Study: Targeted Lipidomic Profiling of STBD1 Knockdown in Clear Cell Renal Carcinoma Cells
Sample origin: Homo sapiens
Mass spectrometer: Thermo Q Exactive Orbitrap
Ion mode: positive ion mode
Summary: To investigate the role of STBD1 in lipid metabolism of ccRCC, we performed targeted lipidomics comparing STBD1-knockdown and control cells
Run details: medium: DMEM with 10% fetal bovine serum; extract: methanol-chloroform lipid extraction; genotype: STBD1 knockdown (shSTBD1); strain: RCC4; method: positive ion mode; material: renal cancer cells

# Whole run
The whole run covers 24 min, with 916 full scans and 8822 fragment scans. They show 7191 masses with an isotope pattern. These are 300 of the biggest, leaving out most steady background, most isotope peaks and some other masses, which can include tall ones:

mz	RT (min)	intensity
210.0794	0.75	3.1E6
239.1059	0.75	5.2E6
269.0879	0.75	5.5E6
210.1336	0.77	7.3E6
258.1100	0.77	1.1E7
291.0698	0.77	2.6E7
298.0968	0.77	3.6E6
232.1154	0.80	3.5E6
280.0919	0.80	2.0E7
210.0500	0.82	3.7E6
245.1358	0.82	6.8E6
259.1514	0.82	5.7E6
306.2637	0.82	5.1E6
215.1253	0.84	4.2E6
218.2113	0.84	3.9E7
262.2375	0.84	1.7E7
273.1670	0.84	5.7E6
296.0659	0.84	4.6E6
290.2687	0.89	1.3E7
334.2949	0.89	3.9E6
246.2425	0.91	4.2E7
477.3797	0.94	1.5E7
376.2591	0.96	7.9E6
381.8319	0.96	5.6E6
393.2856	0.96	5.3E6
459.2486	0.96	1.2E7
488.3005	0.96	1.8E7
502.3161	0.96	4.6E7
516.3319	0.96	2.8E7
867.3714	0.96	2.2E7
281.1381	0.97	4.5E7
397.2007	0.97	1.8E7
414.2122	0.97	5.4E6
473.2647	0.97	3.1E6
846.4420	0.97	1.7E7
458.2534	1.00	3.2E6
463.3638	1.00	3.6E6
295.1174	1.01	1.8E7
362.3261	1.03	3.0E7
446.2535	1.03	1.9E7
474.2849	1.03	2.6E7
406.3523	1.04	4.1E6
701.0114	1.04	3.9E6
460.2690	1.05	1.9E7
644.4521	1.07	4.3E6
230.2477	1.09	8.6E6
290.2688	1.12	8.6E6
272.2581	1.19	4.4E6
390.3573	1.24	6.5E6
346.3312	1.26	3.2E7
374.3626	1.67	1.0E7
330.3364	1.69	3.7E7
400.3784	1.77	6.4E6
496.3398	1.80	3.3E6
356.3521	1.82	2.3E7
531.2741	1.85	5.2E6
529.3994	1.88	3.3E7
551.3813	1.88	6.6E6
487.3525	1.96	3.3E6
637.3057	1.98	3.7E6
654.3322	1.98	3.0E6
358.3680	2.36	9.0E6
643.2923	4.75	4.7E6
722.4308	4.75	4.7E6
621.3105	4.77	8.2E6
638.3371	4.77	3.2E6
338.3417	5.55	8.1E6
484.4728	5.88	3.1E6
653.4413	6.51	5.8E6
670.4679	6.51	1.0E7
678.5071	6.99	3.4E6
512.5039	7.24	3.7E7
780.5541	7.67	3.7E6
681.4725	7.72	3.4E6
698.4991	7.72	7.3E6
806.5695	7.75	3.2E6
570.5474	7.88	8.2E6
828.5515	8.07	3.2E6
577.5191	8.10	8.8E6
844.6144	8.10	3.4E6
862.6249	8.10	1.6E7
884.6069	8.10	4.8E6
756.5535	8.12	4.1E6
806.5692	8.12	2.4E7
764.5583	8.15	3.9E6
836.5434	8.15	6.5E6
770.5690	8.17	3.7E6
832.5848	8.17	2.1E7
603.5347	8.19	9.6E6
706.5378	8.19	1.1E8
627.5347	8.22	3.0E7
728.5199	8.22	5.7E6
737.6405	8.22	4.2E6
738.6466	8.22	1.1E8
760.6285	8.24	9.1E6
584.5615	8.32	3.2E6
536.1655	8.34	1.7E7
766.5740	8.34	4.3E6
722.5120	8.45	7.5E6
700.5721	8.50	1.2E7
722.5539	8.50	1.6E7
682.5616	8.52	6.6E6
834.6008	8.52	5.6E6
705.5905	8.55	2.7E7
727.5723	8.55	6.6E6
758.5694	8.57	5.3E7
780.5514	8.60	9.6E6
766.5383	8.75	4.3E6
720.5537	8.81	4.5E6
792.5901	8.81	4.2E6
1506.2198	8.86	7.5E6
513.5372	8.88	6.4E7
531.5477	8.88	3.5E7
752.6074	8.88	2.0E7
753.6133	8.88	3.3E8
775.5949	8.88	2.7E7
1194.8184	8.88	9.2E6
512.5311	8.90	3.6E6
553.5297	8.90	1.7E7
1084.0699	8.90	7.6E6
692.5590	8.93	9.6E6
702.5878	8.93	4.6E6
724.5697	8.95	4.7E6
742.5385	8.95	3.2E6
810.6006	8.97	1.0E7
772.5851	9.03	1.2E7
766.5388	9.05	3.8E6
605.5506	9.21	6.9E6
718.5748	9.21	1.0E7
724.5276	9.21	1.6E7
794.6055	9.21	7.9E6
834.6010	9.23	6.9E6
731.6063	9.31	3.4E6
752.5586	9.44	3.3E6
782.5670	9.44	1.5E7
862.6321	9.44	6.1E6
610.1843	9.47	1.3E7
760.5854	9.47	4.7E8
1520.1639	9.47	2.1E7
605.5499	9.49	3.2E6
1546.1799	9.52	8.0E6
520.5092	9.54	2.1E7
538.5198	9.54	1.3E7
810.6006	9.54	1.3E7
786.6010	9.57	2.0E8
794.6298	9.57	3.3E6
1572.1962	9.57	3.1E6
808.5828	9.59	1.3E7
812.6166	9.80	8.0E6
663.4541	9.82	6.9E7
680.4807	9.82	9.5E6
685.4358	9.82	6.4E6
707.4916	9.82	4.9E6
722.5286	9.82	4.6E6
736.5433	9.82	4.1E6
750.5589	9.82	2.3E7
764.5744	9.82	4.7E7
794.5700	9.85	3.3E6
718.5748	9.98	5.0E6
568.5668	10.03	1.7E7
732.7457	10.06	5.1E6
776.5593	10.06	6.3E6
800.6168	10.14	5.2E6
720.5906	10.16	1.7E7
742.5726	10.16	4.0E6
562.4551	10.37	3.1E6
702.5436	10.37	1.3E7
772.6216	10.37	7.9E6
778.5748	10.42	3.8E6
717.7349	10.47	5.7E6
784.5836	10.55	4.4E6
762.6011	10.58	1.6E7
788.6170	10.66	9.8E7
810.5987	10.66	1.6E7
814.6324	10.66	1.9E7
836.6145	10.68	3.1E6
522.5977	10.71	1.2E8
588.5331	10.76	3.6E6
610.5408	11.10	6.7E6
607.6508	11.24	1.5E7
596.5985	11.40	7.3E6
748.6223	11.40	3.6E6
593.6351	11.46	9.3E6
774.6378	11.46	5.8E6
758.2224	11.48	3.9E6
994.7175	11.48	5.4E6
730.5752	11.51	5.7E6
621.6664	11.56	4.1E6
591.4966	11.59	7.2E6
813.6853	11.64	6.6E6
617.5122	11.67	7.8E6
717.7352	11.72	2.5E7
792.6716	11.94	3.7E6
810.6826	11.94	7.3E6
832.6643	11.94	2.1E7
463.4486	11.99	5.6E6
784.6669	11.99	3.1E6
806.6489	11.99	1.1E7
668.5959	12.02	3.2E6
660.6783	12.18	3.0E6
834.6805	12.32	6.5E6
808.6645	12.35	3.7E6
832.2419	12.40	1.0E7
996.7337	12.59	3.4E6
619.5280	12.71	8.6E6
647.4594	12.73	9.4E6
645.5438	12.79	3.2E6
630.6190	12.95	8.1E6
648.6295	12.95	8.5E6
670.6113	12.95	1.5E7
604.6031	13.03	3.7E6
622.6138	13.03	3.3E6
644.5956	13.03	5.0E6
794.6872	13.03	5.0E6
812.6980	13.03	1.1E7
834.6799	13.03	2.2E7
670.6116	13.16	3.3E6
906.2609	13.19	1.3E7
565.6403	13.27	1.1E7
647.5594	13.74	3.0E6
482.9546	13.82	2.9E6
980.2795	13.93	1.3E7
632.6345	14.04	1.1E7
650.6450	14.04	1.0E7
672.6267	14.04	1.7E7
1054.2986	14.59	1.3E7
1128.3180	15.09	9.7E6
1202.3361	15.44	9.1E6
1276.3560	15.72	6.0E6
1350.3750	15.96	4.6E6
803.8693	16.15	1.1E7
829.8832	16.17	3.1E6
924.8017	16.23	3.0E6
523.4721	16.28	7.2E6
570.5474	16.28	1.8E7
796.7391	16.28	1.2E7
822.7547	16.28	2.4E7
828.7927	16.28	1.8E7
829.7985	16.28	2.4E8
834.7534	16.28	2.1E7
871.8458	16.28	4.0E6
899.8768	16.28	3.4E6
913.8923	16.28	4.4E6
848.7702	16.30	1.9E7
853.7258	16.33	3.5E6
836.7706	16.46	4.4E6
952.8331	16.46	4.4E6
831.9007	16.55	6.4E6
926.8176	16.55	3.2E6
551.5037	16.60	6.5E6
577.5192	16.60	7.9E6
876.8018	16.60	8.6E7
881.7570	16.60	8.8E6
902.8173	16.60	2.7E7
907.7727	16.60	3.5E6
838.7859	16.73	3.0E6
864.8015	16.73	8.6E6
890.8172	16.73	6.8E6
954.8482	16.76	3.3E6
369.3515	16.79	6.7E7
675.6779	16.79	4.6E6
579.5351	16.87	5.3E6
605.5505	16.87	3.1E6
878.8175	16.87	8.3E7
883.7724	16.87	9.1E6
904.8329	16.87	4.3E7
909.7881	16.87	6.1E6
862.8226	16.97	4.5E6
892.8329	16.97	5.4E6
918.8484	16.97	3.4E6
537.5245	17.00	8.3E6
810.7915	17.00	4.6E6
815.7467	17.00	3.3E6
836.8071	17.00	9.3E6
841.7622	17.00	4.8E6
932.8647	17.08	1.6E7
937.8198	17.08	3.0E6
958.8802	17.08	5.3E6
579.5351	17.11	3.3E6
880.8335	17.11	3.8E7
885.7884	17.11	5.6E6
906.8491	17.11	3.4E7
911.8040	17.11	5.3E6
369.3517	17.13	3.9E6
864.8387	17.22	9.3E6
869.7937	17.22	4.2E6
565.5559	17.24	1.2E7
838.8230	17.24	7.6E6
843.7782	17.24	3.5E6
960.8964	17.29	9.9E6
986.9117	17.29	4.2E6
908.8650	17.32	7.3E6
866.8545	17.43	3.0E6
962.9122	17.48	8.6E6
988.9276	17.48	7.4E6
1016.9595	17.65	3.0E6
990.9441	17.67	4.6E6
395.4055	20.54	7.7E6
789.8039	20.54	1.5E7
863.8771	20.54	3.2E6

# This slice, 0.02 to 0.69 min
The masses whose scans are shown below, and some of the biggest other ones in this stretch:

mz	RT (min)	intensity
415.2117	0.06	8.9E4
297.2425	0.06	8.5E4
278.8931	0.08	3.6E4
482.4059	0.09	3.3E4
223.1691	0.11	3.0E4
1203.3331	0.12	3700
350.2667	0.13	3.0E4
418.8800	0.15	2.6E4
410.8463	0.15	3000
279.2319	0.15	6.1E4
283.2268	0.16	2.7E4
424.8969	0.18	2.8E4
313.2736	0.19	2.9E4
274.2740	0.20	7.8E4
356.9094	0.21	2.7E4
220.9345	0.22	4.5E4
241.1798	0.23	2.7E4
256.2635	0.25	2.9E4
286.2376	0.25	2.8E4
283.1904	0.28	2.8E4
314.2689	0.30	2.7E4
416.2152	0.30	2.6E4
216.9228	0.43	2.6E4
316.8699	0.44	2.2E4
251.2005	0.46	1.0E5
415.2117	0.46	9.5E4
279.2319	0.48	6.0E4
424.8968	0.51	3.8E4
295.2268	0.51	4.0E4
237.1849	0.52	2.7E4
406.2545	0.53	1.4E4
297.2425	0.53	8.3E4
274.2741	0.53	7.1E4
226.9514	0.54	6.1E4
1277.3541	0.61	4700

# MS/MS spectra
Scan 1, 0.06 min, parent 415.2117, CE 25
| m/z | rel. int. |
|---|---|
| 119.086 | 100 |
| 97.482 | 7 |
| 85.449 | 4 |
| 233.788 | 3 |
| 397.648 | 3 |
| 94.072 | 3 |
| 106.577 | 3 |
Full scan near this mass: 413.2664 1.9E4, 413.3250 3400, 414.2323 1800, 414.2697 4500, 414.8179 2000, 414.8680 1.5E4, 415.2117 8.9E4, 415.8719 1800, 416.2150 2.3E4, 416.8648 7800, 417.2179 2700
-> Composition C24H31O6+; not identified further. Estimated probability 0.90.
Peaks:
119.086: C9H11+
Ranked candidates for C24H30O6 [M+H]+:
0.28 Dimethyldibenzylidene sorbitol, Cc1ccc(C2OC3COC(c4ccc(C)c(C)c4)OC3C(C(O)CO)O2)cc1C
0.09 CCc1ccc(C2OC3COC(c4ccc(CC)cc4)OC3C(C(O)CO)O2)cc1
0.63 other

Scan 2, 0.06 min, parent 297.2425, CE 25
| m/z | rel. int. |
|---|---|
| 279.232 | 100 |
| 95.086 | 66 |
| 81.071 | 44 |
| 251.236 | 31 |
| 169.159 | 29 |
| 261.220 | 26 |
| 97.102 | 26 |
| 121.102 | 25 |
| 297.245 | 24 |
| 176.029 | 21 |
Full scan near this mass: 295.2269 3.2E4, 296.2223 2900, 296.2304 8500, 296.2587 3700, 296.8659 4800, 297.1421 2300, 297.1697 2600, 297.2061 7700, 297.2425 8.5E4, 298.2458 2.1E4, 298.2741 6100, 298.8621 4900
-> Composition C18H33O3+; not identified further. A better scan would help confirm this. Estimated probability 0.97.
Peaks:
81.071: C6H9+
95.086: C7H11+
97.102: C7H13+
121.102: C9H13+
169.159: C11H21O+
297.245: C18H33O3+ precursor

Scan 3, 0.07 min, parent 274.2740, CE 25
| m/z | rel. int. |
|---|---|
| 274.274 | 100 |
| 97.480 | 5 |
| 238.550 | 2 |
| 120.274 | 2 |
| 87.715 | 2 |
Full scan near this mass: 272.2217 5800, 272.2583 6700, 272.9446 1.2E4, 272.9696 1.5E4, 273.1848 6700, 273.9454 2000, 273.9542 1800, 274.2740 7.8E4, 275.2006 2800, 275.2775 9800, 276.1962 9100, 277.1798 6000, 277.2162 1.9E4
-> Tentative composition C16H36NO2+. A better scan would help confirm this.

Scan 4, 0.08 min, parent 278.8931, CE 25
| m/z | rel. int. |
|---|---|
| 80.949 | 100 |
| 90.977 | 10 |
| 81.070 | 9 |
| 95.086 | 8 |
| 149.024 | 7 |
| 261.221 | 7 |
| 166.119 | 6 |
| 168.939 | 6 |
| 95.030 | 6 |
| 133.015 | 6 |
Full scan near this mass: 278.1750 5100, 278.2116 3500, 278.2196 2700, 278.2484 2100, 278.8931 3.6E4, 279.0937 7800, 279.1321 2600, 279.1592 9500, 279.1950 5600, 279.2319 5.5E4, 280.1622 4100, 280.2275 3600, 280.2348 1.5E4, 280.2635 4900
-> Reads as inorganic or metal-containing ion. A better scan would help confirm this. Estimated probability 0.78. The spectrum may be mixed.

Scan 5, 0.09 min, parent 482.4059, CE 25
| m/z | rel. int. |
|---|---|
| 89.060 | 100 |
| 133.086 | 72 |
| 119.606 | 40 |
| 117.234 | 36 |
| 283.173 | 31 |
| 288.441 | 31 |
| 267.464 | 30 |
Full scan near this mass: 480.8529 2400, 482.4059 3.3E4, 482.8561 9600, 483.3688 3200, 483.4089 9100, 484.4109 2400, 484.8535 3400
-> C25H56NO7+; most likely C25H52O7 as [M+NH4]+. No structure assigned. Estimated probability 0.92. Class: Organooxygen compounds.
Ranked candidates for C25H52O7 [M+NH4]+:
0.28 CCCCCCCCCCCCCOCCOCCOCCOCCOCCOCCO
0.06 CCCCCCCCCCCC(C)OCCOCCOCCOCCOCCOCCO (in silico)
0.66 other

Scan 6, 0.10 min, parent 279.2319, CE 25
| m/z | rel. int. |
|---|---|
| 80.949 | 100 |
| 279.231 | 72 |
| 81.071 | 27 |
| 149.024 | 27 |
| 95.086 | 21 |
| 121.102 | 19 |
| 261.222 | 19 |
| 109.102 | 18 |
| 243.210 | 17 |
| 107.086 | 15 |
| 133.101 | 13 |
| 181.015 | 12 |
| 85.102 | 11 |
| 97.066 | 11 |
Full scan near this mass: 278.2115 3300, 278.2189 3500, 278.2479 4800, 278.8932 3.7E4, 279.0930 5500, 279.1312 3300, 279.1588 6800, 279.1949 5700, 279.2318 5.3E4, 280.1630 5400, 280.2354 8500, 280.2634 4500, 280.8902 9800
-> Small ions: 133.101 C10H13+, 121.102 C9H13+, 109.102 C8H13+, 107.086 C8H11+, 97.066 C6H9O+, 95.086 C7H11+, 85.102 C6H13+, 81.071 C6H9+. The spectrum may be mixed.

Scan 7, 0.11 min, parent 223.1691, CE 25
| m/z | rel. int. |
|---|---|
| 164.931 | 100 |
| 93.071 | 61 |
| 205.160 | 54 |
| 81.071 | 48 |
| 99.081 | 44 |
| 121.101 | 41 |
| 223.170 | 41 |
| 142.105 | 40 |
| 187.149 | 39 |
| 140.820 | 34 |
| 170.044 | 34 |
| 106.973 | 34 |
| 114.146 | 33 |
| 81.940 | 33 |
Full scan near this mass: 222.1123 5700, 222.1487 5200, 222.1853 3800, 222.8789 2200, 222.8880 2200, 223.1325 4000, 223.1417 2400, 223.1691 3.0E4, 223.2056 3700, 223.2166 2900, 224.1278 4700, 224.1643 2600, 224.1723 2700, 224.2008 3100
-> Tentative composition C14H23O2+. Estimated probability 0.62.
Peaks:
81.071: C6H9+
93.071: C7H9+
99.081: C6H11O+
121.101: C9H13+
187.149: C14H19+ (2 H2O lost)
205.160: C14H21O+ (H2O lost)
223.170: C14H23O2+ precursor
Ranked candidates for C14H22O2 [M+H]+:
0.21 R-cucujolide V, CC1CCCC=CCC=CCCCC(=O)O1
0.08 CC(C)=CCCC1(C)C(=O)C2(C)CCC1O2
0.07 2-ethenyl-2,7,8-trimethyl-1-oxaspiro[4.5]decan-6-one, C=CC1(C)CCC2(CCC(C)C(C)C2=O)O1
0.04 CC1CCC2(O)C(=O)CCC3C(C12)C3(C)C
0.60 other

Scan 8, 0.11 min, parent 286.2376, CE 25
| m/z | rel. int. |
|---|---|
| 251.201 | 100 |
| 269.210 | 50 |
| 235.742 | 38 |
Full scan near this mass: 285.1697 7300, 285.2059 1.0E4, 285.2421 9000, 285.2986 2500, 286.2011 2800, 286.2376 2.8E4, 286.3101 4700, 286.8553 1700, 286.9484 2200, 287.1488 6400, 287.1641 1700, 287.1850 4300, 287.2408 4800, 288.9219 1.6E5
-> Composition C16H32NO3+; not identified further. Estimated probability 0.96.
Peaks:
251.201: C16H27O2+ (H2O + NH3 lost)
Ranked candidates for C16H28O3 [M+NH4]+:
0.35 3-oxo-2-pentyl-cyclopentanehexanoic acid, CCCCCC1C(=O)CCC1CCCCCC(=O)O
0.65 other

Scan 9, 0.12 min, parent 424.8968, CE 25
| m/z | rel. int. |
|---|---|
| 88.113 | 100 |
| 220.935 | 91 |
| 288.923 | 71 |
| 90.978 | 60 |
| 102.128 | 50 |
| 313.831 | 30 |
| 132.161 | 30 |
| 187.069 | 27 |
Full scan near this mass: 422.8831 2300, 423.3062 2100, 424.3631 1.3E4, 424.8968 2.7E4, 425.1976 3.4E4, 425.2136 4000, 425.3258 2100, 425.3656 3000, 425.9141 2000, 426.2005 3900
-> Reads as inorganic or metal-containing ion. Estimated probability 0.80. The spectrum may be mixed.

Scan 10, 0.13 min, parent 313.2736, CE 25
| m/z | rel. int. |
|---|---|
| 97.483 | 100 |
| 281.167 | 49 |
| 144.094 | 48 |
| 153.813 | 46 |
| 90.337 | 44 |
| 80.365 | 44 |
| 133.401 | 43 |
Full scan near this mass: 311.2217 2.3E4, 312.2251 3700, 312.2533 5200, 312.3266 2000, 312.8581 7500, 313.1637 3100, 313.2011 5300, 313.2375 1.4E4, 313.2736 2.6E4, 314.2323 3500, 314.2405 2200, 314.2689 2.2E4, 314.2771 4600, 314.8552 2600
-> Tentative composition C19H37O3+. A better scan would help confirm this. Some main peaks are unassigned, so the spectrum may be mixed. The spectrum may be mixed.

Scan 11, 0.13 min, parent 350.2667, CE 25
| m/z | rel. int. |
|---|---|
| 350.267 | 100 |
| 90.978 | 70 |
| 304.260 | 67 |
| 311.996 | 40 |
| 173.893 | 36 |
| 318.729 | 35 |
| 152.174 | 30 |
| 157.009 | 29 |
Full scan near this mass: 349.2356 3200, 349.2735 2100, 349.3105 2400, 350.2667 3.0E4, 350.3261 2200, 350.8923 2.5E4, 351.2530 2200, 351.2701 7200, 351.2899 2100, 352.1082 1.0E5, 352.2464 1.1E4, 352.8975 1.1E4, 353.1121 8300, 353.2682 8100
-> Tentative composition C19H37NNaO3+. A better scan would help confirm this.

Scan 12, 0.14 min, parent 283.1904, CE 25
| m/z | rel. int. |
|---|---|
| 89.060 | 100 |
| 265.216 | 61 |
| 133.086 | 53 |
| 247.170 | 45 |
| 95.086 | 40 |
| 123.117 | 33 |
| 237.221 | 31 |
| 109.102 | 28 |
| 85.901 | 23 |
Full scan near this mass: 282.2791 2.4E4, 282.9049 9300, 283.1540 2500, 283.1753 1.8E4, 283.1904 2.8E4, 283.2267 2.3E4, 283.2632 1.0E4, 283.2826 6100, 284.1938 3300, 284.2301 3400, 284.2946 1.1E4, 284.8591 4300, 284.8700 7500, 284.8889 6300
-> Tentative composition C16H27O4+. A better scan would help confirm this. Estimated probability 0.83. The spectrum may be mixed.
Peaks:
95.086: C7H11+
109.102: C8H13+
123.117: C9H15+
247.170: C16H23O2+ (2 H2O lost)

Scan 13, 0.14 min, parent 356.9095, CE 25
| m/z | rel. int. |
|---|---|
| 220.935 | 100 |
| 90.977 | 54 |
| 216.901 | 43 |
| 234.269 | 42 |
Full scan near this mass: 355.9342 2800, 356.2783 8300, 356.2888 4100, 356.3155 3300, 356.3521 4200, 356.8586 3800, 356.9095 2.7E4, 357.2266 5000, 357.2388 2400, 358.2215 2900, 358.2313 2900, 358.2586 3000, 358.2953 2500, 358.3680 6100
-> Reads as inorganic or metal-containing ion. Estimated probability 0.65.

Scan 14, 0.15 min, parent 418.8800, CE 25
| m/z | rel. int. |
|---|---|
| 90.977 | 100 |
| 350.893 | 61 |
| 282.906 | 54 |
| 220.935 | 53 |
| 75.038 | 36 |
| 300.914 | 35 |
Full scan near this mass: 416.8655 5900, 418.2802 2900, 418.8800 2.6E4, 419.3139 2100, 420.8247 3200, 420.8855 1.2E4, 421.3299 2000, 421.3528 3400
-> Reads as inorganic or metal-containing ion. Estimated probability 0.80.

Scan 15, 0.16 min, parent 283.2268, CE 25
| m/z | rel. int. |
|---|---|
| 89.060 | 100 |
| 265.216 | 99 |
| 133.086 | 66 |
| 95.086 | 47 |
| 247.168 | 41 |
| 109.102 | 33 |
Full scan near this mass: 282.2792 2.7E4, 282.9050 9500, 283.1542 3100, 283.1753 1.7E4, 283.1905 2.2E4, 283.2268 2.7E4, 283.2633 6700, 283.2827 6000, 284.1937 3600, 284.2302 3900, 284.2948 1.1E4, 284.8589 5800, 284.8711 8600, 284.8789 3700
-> Tentative composition C17H31O3+. Estimated probability 0.74. The spectrum may be mixed.
Peaks:
95.086: C7H11+
109.102: C8H13+

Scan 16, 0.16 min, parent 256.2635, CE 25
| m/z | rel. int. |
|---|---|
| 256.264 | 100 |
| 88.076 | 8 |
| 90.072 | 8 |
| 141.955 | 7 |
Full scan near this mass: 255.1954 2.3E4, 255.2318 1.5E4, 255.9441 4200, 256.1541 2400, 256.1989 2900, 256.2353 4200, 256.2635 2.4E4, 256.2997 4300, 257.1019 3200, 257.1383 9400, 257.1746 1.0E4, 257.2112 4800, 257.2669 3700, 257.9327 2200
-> Composition C16H34NO+; not identified further.

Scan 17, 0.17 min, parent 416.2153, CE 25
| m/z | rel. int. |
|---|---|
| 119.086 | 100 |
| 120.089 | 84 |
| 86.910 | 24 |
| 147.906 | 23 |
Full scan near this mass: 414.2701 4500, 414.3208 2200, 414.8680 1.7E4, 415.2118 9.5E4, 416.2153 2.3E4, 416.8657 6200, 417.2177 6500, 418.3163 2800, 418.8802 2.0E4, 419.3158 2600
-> Composition C24H31O6+; not identified further. The selected precursor is its M+1 isotope peak.

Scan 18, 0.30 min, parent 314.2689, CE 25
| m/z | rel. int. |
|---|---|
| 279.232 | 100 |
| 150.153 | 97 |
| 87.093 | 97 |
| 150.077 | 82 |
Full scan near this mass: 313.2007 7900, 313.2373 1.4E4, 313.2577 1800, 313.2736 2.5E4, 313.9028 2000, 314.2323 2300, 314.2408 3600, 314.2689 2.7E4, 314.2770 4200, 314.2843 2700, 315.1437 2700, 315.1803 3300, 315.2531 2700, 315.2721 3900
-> Tentative composition C18H36NO3+. Some main peaks are unassigned, so the spectrum may be mixed.

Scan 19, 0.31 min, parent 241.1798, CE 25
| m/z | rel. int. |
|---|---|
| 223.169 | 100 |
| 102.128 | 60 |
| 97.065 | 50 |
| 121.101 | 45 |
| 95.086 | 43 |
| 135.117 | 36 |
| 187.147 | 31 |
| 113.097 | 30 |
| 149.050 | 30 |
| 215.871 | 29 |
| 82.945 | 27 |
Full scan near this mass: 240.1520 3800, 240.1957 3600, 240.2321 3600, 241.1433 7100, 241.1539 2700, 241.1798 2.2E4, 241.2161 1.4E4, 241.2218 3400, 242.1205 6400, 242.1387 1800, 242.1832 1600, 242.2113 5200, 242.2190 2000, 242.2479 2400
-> Composition C14H25O3+; not identified further. Estimated probability 0.91.
Peaks:
95.086: C7H11+
97.065: C6H9O+
113.097: C7H13O+
121.101: C9H13+
135.117: C10H15+
223.169: C14H23O2+ (H2O lost)

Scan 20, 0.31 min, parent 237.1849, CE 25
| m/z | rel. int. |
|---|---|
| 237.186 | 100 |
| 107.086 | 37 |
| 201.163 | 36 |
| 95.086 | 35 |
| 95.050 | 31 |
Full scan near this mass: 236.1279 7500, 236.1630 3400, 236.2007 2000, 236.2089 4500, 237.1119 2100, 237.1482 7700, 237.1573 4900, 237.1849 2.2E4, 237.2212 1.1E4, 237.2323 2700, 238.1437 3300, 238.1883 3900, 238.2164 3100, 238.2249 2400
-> Composition C15H25O2+; not identified further. Estimated probability 0.99.
Peaks:
95.050: C6H7O+
95.086: C7H11+
107.086: C8H11+
237.186: C15H25O2+ precursor
Ranked candidates for C15H24O2 [M+H]+:
0.17 CC1(CO)CC2CC1C1C3CC(CO)C(C3)C21
0.06 CC1(CO)CC2CC1C1C3CC(CC3CO)C21
0.77 other

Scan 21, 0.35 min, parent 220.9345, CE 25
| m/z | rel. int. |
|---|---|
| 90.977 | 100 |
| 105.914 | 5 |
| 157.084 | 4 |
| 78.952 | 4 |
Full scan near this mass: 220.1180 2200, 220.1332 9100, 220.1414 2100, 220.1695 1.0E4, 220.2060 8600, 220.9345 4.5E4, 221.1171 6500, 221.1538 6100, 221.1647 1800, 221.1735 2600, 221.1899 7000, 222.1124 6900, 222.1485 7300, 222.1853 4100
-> Reads as inorganic or metal-containing ion. Estimated probability 0.65.

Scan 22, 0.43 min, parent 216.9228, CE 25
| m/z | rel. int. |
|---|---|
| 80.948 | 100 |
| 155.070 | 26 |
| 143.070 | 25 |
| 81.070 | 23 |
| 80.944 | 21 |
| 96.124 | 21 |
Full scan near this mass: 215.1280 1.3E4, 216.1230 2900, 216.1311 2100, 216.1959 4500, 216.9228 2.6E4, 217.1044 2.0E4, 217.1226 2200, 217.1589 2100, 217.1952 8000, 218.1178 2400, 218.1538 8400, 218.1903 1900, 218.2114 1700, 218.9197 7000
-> Likely salt cluster ion: C2H2O4ClNa4+. A better scan would help confirm this. Estimated probability 0.95. The spectrum may be mixed.

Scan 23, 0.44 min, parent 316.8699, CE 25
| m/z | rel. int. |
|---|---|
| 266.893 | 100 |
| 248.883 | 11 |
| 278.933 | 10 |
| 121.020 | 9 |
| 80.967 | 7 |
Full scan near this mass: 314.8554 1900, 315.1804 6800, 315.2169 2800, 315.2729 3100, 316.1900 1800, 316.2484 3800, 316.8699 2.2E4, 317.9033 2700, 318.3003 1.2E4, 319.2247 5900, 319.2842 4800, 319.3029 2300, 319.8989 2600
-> Reads as inorganic or metal-containing ion. Estimated probability 0.65.

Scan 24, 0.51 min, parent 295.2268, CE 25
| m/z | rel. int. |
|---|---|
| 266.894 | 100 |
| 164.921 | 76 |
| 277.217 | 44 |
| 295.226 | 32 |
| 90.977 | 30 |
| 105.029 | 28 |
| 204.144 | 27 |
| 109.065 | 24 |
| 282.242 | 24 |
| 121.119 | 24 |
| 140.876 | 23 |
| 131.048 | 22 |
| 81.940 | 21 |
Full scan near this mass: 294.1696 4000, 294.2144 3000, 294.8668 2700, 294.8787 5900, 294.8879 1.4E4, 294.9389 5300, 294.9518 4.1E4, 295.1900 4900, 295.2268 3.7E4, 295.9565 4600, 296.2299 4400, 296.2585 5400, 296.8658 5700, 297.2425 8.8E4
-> Tentative composition C18H31O3+. A better scan would help confirm this. Some main peaks are unassigned, so the spectrum may be mixed. The spectrum may be mixed.

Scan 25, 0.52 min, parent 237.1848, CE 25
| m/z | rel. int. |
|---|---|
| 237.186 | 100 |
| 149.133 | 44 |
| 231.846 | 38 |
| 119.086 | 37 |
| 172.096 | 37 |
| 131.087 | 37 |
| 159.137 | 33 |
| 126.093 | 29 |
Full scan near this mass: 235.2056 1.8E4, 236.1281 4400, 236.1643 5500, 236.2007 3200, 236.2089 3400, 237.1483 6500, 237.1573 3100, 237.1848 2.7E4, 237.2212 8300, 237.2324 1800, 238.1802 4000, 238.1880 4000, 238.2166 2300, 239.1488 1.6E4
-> Tentative composition C15H25O2+.

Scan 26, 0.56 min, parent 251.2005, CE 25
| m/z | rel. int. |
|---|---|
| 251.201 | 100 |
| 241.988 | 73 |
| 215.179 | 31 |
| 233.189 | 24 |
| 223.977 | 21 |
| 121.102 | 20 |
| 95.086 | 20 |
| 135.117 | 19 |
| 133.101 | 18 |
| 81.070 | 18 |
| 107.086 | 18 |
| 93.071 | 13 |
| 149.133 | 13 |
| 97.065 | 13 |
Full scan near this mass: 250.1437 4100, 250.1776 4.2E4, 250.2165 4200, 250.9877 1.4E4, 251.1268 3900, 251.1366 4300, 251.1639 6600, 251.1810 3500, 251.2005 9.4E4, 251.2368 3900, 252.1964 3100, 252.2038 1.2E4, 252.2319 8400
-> Composition C16H27O2+; not identified further. Estimated probability 0.91.
Peaks:
81.070: C6H9+
93.071: C7H9+
95.086: C7H11+
97.065: C6H9O+
107.086: C8H11+
121.102: C9H13+
133.101: C10H13+
135.117: C10H15+
149.133: C11H17+
251.201: C16H27O2+ precursor

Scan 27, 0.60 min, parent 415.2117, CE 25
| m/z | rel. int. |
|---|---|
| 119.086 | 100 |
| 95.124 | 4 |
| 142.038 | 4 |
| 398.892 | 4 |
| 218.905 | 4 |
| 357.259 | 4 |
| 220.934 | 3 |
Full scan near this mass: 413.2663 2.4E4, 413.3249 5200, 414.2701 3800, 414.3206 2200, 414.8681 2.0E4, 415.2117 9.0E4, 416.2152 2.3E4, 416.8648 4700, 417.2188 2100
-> Tentative composition C24H31O6+. Estimated probability 0.71.
Peaks:
119.086: C9H11+
Ranked candidates for C24H30O6 [M+H]+:
0.23 Dimethyldibenzylidene sorbitol, Cc1ccc(C2OC3COC(c4ccc(C)c(C)c4)OC3C(C(O)CO)O2)cc1C
0.07 CCc1ccc(C2OC3COC(c4ccc(CC)cc4)OC3C(C(O)CO)O2)cc1
0.70 other

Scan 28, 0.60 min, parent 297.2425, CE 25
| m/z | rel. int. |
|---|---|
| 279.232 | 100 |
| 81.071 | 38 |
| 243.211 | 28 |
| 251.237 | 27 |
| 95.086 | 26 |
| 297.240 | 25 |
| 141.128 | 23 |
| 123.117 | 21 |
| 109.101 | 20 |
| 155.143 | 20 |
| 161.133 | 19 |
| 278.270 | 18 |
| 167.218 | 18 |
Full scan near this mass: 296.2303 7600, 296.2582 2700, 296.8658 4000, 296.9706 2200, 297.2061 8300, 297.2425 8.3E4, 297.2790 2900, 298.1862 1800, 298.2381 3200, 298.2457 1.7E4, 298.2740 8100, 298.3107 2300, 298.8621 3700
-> C18H33O3+; most likely C18H32O3 as [M+H]+. No structure assigned. Estimated probability 0.82.
Peaks:
81.071: C6H9+
95.086: C7H11+
109.101: C8H13+
123.117: C9H15+
141.128: C9H17O+
155.143: C10H19O+
161.133: C12H17+
243.211: C18H27+ (3 H2O lost)

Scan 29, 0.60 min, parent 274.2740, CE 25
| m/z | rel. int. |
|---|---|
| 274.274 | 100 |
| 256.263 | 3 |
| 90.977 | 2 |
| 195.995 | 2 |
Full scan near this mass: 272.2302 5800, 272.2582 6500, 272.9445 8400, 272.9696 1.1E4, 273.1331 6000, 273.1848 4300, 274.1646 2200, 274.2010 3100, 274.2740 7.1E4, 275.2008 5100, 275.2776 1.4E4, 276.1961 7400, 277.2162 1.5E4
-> Tentative composition C16H36NO2+. A better scan would help confirm this.

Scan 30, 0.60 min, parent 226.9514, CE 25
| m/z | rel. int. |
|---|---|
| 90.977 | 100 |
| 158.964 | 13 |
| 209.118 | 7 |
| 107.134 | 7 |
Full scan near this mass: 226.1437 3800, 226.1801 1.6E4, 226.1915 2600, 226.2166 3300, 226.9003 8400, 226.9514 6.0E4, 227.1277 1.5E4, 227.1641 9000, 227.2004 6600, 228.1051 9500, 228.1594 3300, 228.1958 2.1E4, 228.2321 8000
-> Reads as salt cluster ion. Estimated probability 0.97.

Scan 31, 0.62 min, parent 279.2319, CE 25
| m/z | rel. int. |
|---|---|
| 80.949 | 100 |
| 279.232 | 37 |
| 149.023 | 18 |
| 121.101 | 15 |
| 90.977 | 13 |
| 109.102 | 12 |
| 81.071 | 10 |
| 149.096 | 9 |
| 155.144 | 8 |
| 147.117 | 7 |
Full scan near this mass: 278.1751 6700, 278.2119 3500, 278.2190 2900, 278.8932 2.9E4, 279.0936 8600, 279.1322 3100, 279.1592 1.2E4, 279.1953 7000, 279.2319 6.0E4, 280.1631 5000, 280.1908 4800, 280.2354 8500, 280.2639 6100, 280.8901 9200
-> Composition C18H31O2+; not identified further. Some main peaks are unassigned, so the spectrum may be mixed. The spectrum may be mixed.

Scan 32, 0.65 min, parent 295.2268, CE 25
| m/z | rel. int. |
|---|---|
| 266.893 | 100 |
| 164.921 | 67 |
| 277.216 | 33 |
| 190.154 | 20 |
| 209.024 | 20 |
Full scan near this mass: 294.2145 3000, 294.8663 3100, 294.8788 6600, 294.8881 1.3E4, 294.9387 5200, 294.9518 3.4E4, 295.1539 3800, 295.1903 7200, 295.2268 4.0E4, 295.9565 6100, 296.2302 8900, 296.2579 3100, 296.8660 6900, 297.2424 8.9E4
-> Tentative composition C18H31O3+. A better scan would help confirm this. Some main peaks are unassigned, so the spectrum may be mixed. The spectrum may be mixed.

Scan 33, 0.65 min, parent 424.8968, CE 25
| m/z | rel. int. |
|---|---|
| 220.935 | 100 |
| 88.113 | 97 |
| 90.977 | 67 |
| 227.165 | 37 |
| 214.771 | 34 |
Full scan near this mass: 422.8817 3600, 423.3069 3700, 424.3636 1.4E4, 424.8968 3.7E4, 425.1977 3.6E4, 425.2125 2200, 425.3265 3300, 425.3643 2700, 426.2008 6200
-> Reads as inorganic or metal-containing ion. A better scan would help confirm this. Estimated probability 0.78. The spectrum may be mixed.

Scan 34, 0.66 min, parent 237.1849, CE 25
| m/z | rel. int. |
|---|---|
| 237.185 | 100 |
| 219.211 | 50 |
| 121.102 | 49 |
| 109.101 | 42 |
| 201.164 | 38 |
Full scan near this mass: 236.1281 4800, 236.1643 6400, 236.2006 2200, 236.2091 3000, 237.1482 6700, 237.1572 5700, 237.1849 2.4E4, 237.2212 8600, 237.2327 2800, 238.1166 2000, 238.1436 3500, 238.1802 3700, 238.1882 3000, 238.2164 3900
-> Composition C15H25O2+; not identified further. Estimated probability 0.95.
Peaks:
109.101: C8H13+
121.102: C9H13+
237.185: C15H25O2+ precursor

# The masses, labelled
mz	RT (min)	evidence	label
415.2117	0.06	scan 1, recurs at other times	C24H31O6+ (perhaps background, or a peak's tail)
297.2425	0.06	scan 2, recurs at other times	probably C18H33O3+ (perhaps background, or a peak's tail)
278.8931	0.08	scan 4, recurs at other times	probably an inorganic or metal-containing ion (perhaps background, or a peak's tail)
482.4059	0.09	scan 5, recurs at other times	probably C25H52O7 [M+NH4]+ (perhaps background, or a peak's tail)
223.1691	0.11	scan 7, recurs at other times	tentatively C14H23O2+ (perhaps background, or a peak's tail)
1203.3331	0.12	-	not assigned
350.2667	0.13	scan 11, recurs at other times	tentatively C19H37NNaO3+ (perhaps background, or a peak's tail)
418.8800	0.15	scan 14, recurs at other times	probably an inorganic or metal-containing ion (perhaps background, or a peak's tail)
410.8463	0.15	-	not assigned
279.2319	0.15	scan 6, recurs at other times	not assigned (perhaps background, or a peak's tail)
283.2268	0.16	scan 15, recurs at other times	tentatively C17H31O3+ (the spectrum may be mixed) (perhaps background, or a peak's tail)
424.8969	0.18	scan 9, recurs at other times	probably an inorganic or metal-containing ion (perhaps background, or a peak's tail)
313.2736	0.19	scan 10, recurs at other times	tentatively C19H37O3+ (the spectrum may be mixed) (perhaps background, or a peak's tail)
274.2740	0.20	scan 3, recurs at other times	tentatively C16H36NO2+ (perhaps background, or a peak's tail)
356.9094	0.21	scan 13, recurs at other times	probably an inorganic or metal-containing ion (perhaps background, or a peak's tail)
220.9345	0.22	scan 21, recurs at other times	probably an inorganic or metal-containing ion (perhaps background, or a peak's tail)
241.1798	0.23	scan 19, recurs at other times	C14H25O3+ (perhaps background, or a peak's tail)
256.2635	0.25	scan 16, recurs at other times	probably C16H34NO+ (perhaps background, or a peak's tail)
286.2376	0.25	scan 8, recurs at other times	C16H32NO3+ (perhaps background, or a peak's tail)
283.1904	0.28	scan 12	tentatively C16H27O4+ (the spectrum may be mixed)
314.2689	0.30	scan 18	tentatively C18H36NO3+ (the spectrum may be mixed)
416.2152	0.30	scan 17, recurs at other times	perhaps an isotope peak of C24H31O6+ (perhaps background, or a peak's tail)
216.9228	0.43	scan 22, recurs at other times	probably a salt cluster ion (perhaps background, or a peak's tail)
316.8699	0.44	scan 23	probably an inorganic or metal-containing ion
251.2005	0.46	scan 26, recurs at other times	C16H27O2+ (perhaps background, or a peak's tail)
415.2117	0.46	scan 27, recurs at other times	tentatively C24H31O6+ (perhaps background, or a peak's tail)
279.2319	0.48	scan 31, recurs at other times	probably C18H31O2+ (the spectrum may be mixed) (perhaps background, or a peak's tail)
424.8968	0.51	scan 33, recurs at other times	probably an inorganic or metal-containing ion (perhaps background, or a peak's tail)
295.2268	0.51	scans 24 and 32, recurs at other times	tentatively C18H31O3+ (the spectrum may be mixed) (perhaps background, or a peak's tail)
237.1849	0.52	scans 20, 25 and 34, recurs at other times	C15H25O2+ (perhaps background, or a peak's tail)
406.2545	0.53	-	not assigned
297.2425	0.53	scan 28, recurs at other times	probably C18H32O3 [M+H]+ (perhaps background, or a peak's tail)
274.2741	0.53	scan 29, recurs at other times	tentatively C16H36NO2+ (perhaps background, or a peak's tail)
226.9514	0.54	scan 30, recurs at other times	probably a salt cluster ion (perhaps background, or a peak's tail)
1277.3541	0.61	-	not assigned